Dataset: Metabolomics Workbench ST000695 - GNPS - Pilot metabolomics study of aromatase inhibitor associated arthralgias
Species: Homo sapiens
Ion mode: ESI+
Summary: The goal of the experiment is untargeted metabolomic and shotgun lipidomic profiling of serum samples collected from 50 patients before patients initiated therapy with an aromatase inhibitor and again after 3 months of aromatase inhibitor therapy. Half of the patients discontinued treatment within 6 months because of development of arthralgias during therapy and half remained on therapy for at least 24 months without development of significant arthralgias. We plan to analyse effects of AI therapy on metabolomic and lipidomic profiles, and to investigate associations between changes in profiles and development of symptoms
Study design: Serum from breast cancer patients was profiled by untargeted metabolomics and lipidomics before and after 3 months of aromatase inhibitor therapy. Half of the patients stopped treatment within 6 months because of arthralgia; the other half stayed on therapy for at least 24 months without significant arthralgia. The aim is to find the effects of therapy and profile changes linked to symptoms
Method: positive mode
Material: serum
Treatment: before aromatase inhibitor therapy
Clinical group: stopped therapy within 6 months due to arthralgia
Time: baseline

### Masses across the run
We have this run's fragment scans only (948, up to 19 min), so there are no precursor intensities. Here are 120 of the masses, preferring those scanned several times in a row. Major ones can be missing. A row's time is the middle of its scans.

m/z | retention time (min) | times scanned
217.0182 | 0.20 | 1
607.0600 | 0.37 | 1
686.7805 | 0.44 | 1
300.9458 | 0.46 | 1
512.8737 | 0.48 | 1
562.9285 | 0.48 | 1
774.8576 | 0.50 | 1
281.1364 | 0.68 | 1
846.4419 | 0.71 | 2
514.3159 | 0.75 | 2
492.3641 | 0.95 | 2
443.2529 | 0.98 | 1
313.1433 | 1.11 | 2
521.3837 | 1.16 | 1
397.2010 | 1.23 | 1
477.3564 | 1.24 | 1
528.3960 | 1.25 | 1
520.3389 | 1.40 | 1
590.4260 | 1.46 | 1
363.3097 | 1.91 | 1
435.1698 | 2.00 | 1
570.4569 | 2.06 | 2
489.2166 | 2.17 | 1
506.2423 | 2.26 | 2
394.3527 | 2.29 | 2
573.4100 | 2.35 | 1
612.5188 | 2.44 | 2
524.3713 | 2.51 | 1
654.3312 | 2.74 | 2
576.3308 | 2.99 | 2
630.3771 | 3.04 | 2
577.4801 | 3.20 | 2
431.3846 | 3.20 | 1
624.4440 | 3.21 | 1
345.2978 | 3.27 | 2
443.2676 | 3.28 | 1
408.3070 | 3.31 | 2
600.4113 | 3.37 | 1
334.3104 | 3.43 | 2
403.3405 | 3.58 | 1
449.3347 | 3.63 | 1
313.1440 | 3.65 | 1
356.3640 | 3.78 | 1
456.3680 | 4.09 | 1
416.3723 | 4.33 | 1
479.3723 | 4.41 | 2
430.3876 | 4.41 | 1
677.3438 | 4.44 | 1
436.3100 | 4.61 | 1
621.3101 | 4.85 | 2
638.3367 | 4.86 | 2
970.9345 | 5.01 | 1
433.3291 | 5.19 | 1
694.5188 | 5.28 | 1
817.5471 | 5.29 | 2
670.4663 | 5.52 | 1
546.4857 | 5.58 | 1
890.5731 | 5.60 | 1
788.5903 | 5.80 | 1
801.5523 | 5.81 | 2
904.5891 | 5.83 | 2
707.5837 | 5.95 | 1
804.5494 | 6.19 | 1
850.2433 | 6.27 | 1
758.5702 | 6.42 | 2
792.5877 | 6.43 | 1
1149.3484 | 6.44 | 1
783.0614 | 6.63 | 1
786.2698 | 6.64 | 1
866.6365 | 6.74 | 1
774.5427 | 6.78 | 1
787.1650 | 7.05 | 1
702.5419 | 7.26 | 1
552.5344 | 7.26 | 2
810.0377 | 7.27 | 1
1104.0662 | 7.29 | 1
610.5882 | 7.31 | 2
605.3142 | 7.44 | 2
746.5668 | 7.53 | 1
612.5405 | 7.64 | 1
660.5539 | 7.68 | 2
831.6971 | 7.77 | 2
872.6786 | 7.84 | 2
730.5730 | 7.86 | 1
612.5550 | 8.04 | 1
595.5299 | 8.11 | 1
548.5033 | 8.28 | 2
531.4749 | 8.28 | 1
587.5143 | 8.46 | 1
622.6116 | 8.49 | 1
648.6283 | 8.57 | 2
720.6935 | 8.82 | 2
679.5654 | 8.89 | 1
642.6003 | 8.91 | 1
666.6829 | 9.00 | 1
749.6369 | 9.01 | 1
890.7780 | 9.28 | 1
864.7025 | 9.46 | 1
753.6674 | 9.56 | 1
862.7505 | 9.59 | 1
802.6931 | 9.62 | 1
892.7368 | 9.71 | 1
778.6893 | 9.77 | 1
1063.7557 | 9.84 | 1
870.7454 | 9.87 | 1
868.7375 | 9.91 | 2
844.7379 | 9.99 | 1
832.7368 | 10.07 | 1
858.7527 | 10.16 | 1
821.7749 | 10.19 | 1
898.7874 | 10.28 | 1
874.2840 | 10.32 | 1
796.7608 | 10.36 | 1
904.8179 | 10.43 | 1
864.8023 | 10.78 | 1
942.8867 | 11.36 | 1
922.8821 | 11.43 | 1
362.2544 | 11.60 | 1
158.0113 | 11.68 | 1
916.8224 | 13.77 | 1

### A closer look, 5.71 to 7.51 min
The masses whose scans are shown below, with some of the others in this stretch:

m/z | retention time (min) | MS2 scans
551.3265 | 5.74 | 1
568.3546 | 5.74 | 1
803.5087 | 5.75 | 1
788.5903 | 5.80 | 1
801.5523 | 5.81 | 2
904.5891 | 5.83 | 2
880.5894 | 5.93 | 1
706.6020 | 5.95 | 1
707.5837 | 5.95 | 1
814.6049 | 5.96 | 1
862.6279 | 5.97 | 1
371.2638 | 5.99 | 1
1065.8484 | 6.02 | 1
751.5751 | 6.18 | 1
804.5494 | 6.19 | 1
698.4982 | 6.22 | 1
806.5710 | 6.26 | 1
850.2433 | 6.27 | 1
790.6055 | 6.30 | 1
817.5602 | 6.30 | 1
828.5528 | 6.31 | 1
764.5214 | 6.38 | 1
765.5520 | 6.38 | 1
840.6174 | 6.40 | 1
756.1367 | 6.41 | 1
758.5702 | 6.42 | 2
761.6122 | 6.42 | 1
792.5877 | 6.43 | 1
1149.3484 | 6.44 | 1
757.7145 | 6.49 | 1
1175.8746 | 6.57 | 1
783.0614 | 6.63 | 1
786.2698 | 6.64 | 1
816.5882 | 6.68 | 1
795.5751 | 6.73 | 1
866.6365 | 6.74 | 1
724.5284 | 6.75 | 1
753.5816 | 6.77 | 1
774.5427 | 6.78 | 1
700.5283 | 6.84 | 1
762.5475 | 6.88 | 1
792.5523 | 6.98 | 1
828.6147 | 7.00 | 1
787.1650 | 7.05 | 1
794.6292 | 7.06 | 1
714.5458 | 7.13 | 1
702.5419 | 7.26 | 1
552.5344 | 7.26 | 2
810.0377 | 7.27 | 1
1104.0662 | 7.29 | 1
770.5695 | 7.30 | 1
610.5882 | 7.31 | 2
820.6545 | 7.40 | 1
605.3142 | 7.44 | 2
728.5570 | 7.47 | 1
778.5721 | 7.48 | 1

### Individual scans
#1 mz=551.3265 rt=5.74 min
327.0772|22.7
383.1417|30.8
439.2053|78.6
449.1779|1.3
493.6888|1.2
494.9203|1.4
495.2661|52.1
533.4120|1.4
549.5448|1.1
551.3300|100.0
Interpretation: Tentatively bis(2,4-ditert-butylphenyl) phenyl phosphate, CC(C)(C)c1ccc(OP(=O)(Oc2ccccc2)Oc2ccc(C(C)(C)C)cc2C(C)(C)C)c(C(C)(C)C)c1 (C34H47O4P, [M+H]+). Confidence 0.55. Likely class: Organic phosphoric acids and derivatives.
Possible structures for C34H47O4P [M+H]+ (probability):
  55% bis(2,4-ditert-butylphenyl) phenyl phosphate, CC(C)(C)c1ccc(OP(=O)(Oc2ccccc2)Oc2ccc(C(C)(C)C)cc2C(C)(C)C)c(C(C)(C)C)c1
  45% not listed
Assigned peaks:
  m/z 551.3300 precursor
  m/z 495.2661 C30H40O4P+
  m/z 439.2053 C26H32O4P+
  m/z 383.1417 C22H24O4P+
  m/z 327.0772 C18H16O4P+

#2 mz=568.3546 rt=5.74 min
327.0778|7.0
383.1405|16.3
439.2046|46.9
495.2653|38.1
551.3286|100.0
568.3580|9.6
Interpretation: Comes out with scan 1, and together they fit one molecule, C34H47O4P, as [M+H]+ there and [M+NH4]+ here. The ion is then C34H51NO4P+.
Possible structures for C34H47O4P [M+NH4]+ (probability):
  22% bis(2,4-ditert-butylphenyl) phenyl phosphate, CC(C)(C)c1ccc(OP(=O)(Oc2ccccc2)Oc2ccc(C(C)(C)C)cc2C(C)(C)C)c(C(C)(C)C)c1
  12% CC(C)(C)c1ccc(OP(=O)(Oc2ccc(C(C)(C)C)cc2)Oc2ccc(C(C)(C)C)cc2C(C)(C)C)cc1 (in silico)
  66% not listed
Assigned peaks:
  m/z 568.3580 precursor
  m/z 551.3286 C34H48O4P+
  m/z 495.2653 C30H40O4P+
  m/z 439.2046 C26H32O4P+
  m/z 383.1405 C22H24O4P+
  m/z 327.0778 C18H16O4P+

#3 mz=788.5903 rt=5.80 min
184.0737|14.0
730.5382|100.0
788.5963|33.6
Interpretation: Tentative composition C42H83N3O8P+. Confidence 0.58.
Possible structures for C42H82N3O8P [M+H]+ (probability):
  14% CCCCCCCCCCCCCCCC(=O)OCC(COP(=O)([O-])OCC[N+](C)(C)C)OC(=O)CCCCCCCCCCCCC1(CCCC)N=N1
  5% CCCCCCCCCCCCCCCCCC(=O)OCC(COP(=O)([O-])OCC[N+](C)(C)C)OC(=O)CCCCCCCCCCC1(CCCC)N=N1
  3% CCCCCCCCCCCCCCCCCC(=O)OCC(COP(=O)([O-])OCC[N+](C)(C)C)OC(=O)CCCCC1(CCCCCCCCCC)N=N1
  78% not listed
Assigned peaks:
  m/z 788.5963 precursor
  m/z 730.5382 C40H77NO8P+
  m/z 184.0737 C5H15NO4P+

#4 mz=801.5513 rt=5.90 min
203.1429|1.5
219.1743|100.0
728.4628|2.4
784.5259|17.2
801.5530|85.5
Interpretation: Tentatively Irganox 3114, CC(C)(C)c1cc(Cn2c(=O)n(Cc3cc(C(C)(C)C)c(O)c(C(C)(C)C)c3)c(=O)n(Cc3cc(C(C)(C)C)c(O)c(C(C)(C)C)c3)c2=O)cc(C(C)(C)C)c1O (C48H69N3O6, [M+NH4]+). Confidence 0.65. Likely class: Benzene and substituted derivatives.
Possible structures for C48H69N3O6 [M+NH4]+ (probability):
  65% Irganox 3114, CC(C)(C)c1cc(Cn2c(=O)n(Cc3cc(C(C)(C)C)c(O)c(C(C)(C)C)c3)c(=O)n(Cc3cc(C(C)(C)C)c(O)c(C(C)(C)C)c3)c2=O)cc(C(C)(C)C)c1O
  35% not listed
Assigned peaks:
  m/z 801.5530 precursor
  m/z 784.5259 C48H70N3O6+
  m/z 219.1743 C15H23O+

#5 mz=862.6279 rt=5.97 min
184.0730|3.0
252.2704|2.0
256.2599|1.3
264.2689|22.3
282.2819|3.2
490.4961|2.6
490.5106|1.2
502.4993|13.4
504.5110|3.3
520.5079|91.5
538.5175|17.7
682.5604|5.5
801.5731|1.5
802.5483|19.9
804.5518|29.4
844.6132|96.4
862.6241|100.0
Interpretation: A weak lead: Hex2Cer 34:1;O2, C46H87NO13, [M+H]+. Confidence 0.67.
Assigned peaks:
  m/z 862.6241 precursor
  m/z 844.6132 C46H86NO12+
  m/z 804.5518 C42H78NO13+
  m/z 802.5483 C43H78O13+•
  m/z 682.5604 C40H76NO7+
  m/z 538.5175 C34H68NO3+
  m/z 520.5079 C34H66NO2+
  m/z 502.4993 C34H64NO+
  m/z 264.2689 C18H34N+

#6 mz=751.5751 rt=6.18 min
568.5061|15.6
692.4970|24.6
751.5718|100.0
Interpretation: Lipid SM 36:2;O2 (C41H81N2O6P, [M+Na]+); chains and positions are not fixed. Confidence 0.90.
Assigned peaks:
  m/z 751.5718 precursor
  m/z 692.4970 C38H72NNaO6P+

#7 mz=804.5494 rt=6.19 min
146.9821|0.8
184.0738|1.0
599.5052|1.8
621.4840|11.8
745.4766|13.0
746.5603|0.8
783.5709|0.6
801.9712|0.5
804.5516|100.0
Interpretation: Ion C44H80NNaO8P+, likely [M+Na]+ of C44H80NO8P; structure open. Confidence 0.74. Likely class: Glycerophospholipids.
Assigned peaks:
  m/z 804.5516 precursor
  m/z 745.4766 C41H71NaO8P+
  m/z 146.9821 C2H5NaO4P+

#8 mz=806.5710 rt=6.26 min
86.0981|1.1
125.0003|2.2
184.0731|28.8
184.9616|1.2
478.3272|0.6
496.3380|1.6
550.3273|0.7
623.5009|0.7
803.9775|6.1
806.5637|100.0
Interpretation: Level 3: PC 38:6 | C46H80NO8P | [M+H]+.
Assigned peaks:
  m/z 806.5637 precursor
  m/z 496.3380 C24H51NO7P+
  m/z 184.0731 C5H15NO4P+
  m/z 125.0003 C2H6O4P+

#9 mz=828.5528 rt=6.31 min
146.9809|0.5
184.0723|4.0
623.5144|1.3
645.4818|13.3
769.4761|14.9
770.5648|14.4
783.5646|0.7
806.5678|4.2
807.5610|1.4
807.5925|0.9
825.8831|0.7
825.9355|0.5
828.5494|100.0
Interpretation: Comes out with scan 8, and the two masses fit one molecule, C46H80NO8P, as [M+H]+ there and [M+Na]+ here. The ion is then C46H80NNaO8P+.
Assigned peaks:
  m/z 828.5494 precursor
  m/z 769.4761 C43H71NaO8P+

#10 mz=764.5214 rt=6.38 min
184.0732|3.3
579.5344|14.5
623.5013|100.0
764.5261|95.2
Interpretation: Composition C43H75NO8P+; not identified further.

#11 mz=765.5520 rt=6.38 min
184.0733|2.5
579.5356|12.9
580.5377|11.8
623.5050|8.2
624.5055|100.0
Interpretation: Tentative composition C40H79NO10P+. What was isolated is the M+1 isotope of that ion.

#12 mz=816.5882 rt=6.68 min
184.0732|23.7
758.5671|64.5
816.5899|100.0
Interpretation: Composition C48H83NO7P+; not identified further. A better scan would help confirm this.

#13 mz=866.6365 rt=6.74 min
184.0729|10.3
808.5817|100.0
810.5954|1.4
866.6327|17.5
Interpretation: Tentative composition C42H92NO16+. This ion alone may not settle the call.

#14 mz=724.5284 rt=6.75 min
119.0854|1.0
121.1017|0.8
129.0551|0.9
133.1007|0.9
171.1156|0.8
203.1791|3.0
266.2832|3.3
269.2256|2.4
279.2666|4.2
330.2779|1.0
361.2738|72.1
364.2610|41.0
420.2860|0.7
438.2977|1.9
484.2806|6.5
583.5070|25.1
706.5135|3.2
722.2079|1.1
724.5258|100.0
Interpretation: A weak lead: PE O-36:5, C41H74NO7P, [M+H]+. Confidence 0.59.
Assigned peaks:
  m/z 724.5258 precursor
  m/z 706.5135 C41H73NO6P+
  m/z 583.5070 C39H67O3+
  m/z 484.2806 C25H43NO6P+
  m/z 364.2610 C18H39NO4P+
  m/z 361.2738 C23H37O3+
  m/z 266.2832 C18H36N+
  m/z 203.1791 C15H23+

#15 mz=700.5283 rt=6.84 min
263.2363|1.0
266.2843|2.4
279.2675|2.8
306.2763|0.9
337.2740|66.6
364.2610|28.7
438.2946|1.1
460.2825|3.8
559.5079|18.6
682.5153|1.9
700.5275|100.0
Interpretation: A weak lead: PE O-34:3, C39H74NO7P, [M+H]+. Confidence 0.58.
Assigned peaks:
  m/z 700.5275 precursor
  m/z 559.5079 C37H67O3+
  m/z 460.2825 C23H43NO6P+
  m/z 364.2610 C18H39NO4P+
  m/z 337.2740 C21H37O3+
  m/z 279.2675 C19H35O+

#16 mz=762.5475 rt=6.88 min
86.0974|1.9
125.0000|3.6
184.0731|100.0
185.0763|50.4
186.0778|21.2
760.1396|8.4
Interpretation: Tentative composition C44H77NO7P+. Confidence 0.78. Likely class: Glycerophospholipids.
Assigned peaks:
  m/z 184.0731 C5H15NO4P+

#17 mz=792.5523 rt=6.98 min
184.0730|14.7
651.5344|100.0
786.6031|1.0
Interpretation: Tentative composition C45H79NO8P+. Confidence 0.90. Likely class: Glycerophospholipids.
Assigned peaks:
  m/z 651.5344 C43H71O4+
  m/z 184.0730 C5H15NO4P+

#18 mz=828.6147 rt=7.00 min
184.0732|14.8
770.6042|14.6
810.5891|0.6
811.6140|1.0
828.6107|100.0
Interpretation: A weak lead: PC 38:3;O, C46H86NO9P, [M+H]+. Confidence 0.66.
Assigned peaks:
  m/z 828.6107 precursor
  m/z 770.6042 C44H85NO7P+
  m/z 184.0732 C5H15NO4P+

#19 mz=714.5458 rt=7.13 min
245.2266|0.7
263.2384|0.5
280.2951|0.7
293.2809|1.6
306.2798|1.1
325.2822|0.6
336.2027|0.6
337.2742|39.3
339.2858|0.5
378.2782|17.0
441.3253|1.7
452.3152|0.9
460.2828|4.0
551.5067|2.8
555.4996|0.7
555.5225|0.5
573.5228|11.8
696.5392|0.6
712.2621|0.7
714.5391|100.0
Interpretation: Tentative composition C40H77NO7P+.
Assigned peaks:
  m/z 714.5391 precursor
  m/z 573.5228 C38H69O3+
  m/z 460.2828 C23H43NO6P+
  m/z 337.2742 C21H37O3+

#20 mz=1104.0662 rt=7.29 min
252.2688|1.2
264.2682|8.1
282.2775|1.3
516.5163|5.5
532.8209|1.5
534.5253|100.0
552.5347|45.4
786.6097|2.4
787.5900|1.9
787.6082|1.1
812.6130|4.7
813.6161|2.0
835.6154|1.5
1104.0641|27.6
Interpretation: Tentative composition C70H139N2O6+. Much of the strong signal is not assigned to this ion.

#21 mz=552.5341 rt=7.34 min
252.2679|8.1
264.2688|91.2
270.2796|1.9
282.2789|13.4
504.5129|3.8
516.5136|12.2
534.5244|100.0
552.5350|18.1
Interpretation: Level 3: Cer 18:1;O2/17:0 | C35H69NO3 | [M+H]+. Double-bond positions are not determined.
Assigned peaks:
  m/z 552.5350 precursor
  m/z 534.5244 C35H68NO2+
  m/z 516.5136 C35H66NO+
  m/z 282.2789 C18H36NO+
  m/z 264.2688 C18H34N+
  m/z 252.2679 C17H34N+

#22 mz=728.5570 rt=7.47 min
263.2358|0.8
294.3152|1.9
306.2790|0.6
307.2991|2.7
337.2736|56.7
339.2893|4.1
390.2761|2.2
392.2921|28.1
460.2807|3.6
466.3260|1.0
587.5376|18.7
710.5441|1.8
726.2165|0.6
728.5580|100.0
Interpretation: A weak lead: PE O-36:3, C41H78NO7P, [M+H]+. Confidence 0.52.
Assigned peaks:
  m/z 728.5580 precursor
  m/z 587.5376 C39H71O3+
  m/z 460.2807 C23H43NO6P+
  m/z 392.2921 C20H43NO4P+
  m/z 339.2893 C21H39O3+
  m/z 337.2736 C21H37O3+
  m/z 307.2991 C21H39O+

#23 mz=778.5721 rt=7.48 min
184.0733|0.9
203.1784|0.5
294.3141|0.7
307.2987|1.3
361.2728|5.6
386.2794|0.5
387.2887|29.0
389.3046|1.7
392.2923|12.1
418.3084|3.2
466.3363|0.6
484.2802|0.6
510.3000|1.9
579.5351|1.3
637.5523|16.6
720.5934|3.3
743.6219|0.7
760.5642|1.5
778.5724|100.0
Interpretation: A weak lead: PE O-40:6, C45H80NO7P, [M+H]+. Confidence 0.55.
Assigned peaks:
  m/z 778.5724 precursor
  m/z 760.5642 C45H79NO6P+
  m/z 579.5351 C37H71O4+
  m/z 510.3000 C27H45NO6P+
  m/z 392.2923 C20H43NO4P+
  m/z 389.3046 C25H41O3+
  m/z 387.2887 C25H39O3+
  m/z 361.2728 C23H37O3+
  m/z 307.2987 C21H39O+

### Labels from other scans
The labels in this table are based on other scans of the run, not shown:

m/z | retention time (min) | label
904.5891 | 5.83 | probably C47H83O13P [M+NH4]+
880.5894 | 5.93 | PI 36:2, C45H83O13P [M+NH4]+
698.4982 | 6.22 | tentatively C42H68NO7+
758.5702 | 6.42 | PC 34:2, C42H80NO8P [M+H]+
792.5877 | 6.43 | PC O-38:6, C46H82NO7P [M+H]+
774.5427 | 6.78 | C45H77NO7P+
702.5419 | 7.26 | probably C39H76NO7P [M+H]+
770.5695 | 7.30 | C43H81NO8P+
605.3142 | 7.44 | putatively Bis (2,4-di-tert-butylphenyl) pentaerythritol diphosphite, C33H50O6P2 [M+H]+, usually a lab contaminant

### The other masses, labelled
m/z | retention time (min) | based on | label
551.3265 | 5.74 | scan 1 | tentatively bis(2,4-ditert-butylphenyl) phenyl phosphate, C34H47O4P [M+H]+, usually a lab contaminant
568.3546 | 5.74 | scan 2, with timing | probably [M+NH4]+ of the molecule that gives 551.3265 (tentatively bis(2,4-ditert-butylphenyl) phenyl phosphate), usually a lab contaminant
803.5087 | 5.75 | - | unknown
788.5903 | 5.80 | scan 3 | tentatively C42H83N3O8P+
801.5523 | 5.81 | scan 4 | tentatively Irganox 3114, C48H69N3O6 [M+NH4]+, usually a lab contaminant
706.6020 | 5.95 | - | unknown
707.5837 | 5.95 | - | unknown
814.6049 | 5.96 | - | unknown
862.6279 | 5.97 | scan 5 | tentatively Hex2Cer 34:1;O2, C46H87NO13 [M+H]+
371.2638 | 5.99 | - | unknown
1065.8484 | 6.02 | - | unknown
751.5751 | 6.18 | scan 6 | SM 36:2;O2, C41H81N2O6P [M+Na]+
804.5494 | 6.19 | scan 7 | probably C44H80NO8P [M+Na]+
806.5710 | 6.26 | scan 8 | PC 38:6, C46H80NO8P [M+H]+
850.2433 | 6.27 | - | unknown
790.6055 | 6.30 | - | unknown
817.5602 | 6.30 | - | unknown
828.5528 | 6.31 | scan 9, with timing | probably [M+Na]+ of the molecule that gives 806.5710 (PC 38:6)
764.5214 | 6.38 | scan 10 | probably C43H75NO8P+
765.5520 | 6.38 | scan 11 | perhaps an isotope peak of C40H79NO10P+
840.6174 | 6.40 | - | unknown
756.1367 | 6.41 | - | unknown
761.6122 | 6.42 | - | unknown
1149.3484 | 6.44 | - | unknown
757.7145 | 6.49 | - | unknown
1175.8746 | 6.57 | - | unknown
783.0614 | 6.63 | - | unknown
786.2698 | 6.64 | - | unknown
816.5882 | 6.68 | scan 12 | probably C48H83NO7P+
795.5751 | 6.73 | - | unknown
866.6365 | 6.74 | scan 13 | tentatively C42H92NO16+
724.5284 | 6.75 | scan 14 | tentatively PE O-36:5, C41H74NO7P [M+H]+
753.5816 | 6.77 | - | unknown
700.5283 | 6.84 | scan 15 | tentatively PE O-34:3, C39H74NO7P [M+H]+
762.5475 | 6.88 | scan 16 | tentatively C44H77NO7P+
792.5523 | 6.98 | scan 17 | tentatively C45H79NO8P+
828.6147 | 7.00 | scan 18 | tentatively PC 38:3;O, C46H86NO9P [M+H]+
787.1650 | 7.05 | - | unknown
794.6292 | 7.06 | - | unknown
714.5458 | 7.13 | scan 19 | tentatively C40H77NO7P+
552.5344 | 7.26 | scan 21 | Cer 18:1;O2/17:0, C35H69NO3 [M+H]+
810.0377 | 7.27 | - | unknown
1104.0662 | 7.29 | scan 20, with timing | probably [2M+H]+ of the molecule that gives 552.5344 (Cer 18:1;O2/17:0)
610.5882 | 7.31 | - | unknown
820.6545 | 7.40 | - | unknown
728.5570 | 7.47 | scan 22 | tentatively PE O-36:3, C41H78NO7P [M+H]+
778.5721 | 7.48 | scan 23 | tentatively PE O-40:6, C45H80NO7P [M+H]+

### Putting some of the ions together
- At 5.74 min, 2 masses probably come from one molecule, tentatively bis(2,4-ditert-butylphenyl) phenyl phosphate (C34H47O4P), usually a lab contaminant: 551.3265 [M+H]+ and 568.3546 [M+NH4]+.
- At 6.26 min, 2 masses probably come from one molecule, PC 38:6 (C46H80NO8P): 806.5710 [M+H]+ and 828.5528 [M+Na]+.
- At 7.26 min, 2 masses probably come from one molecule, Cer 18:1;O2/17:0 (C35H69NO3): 552.5344 [M+H]+ and 1104.0662 [2M+H]+.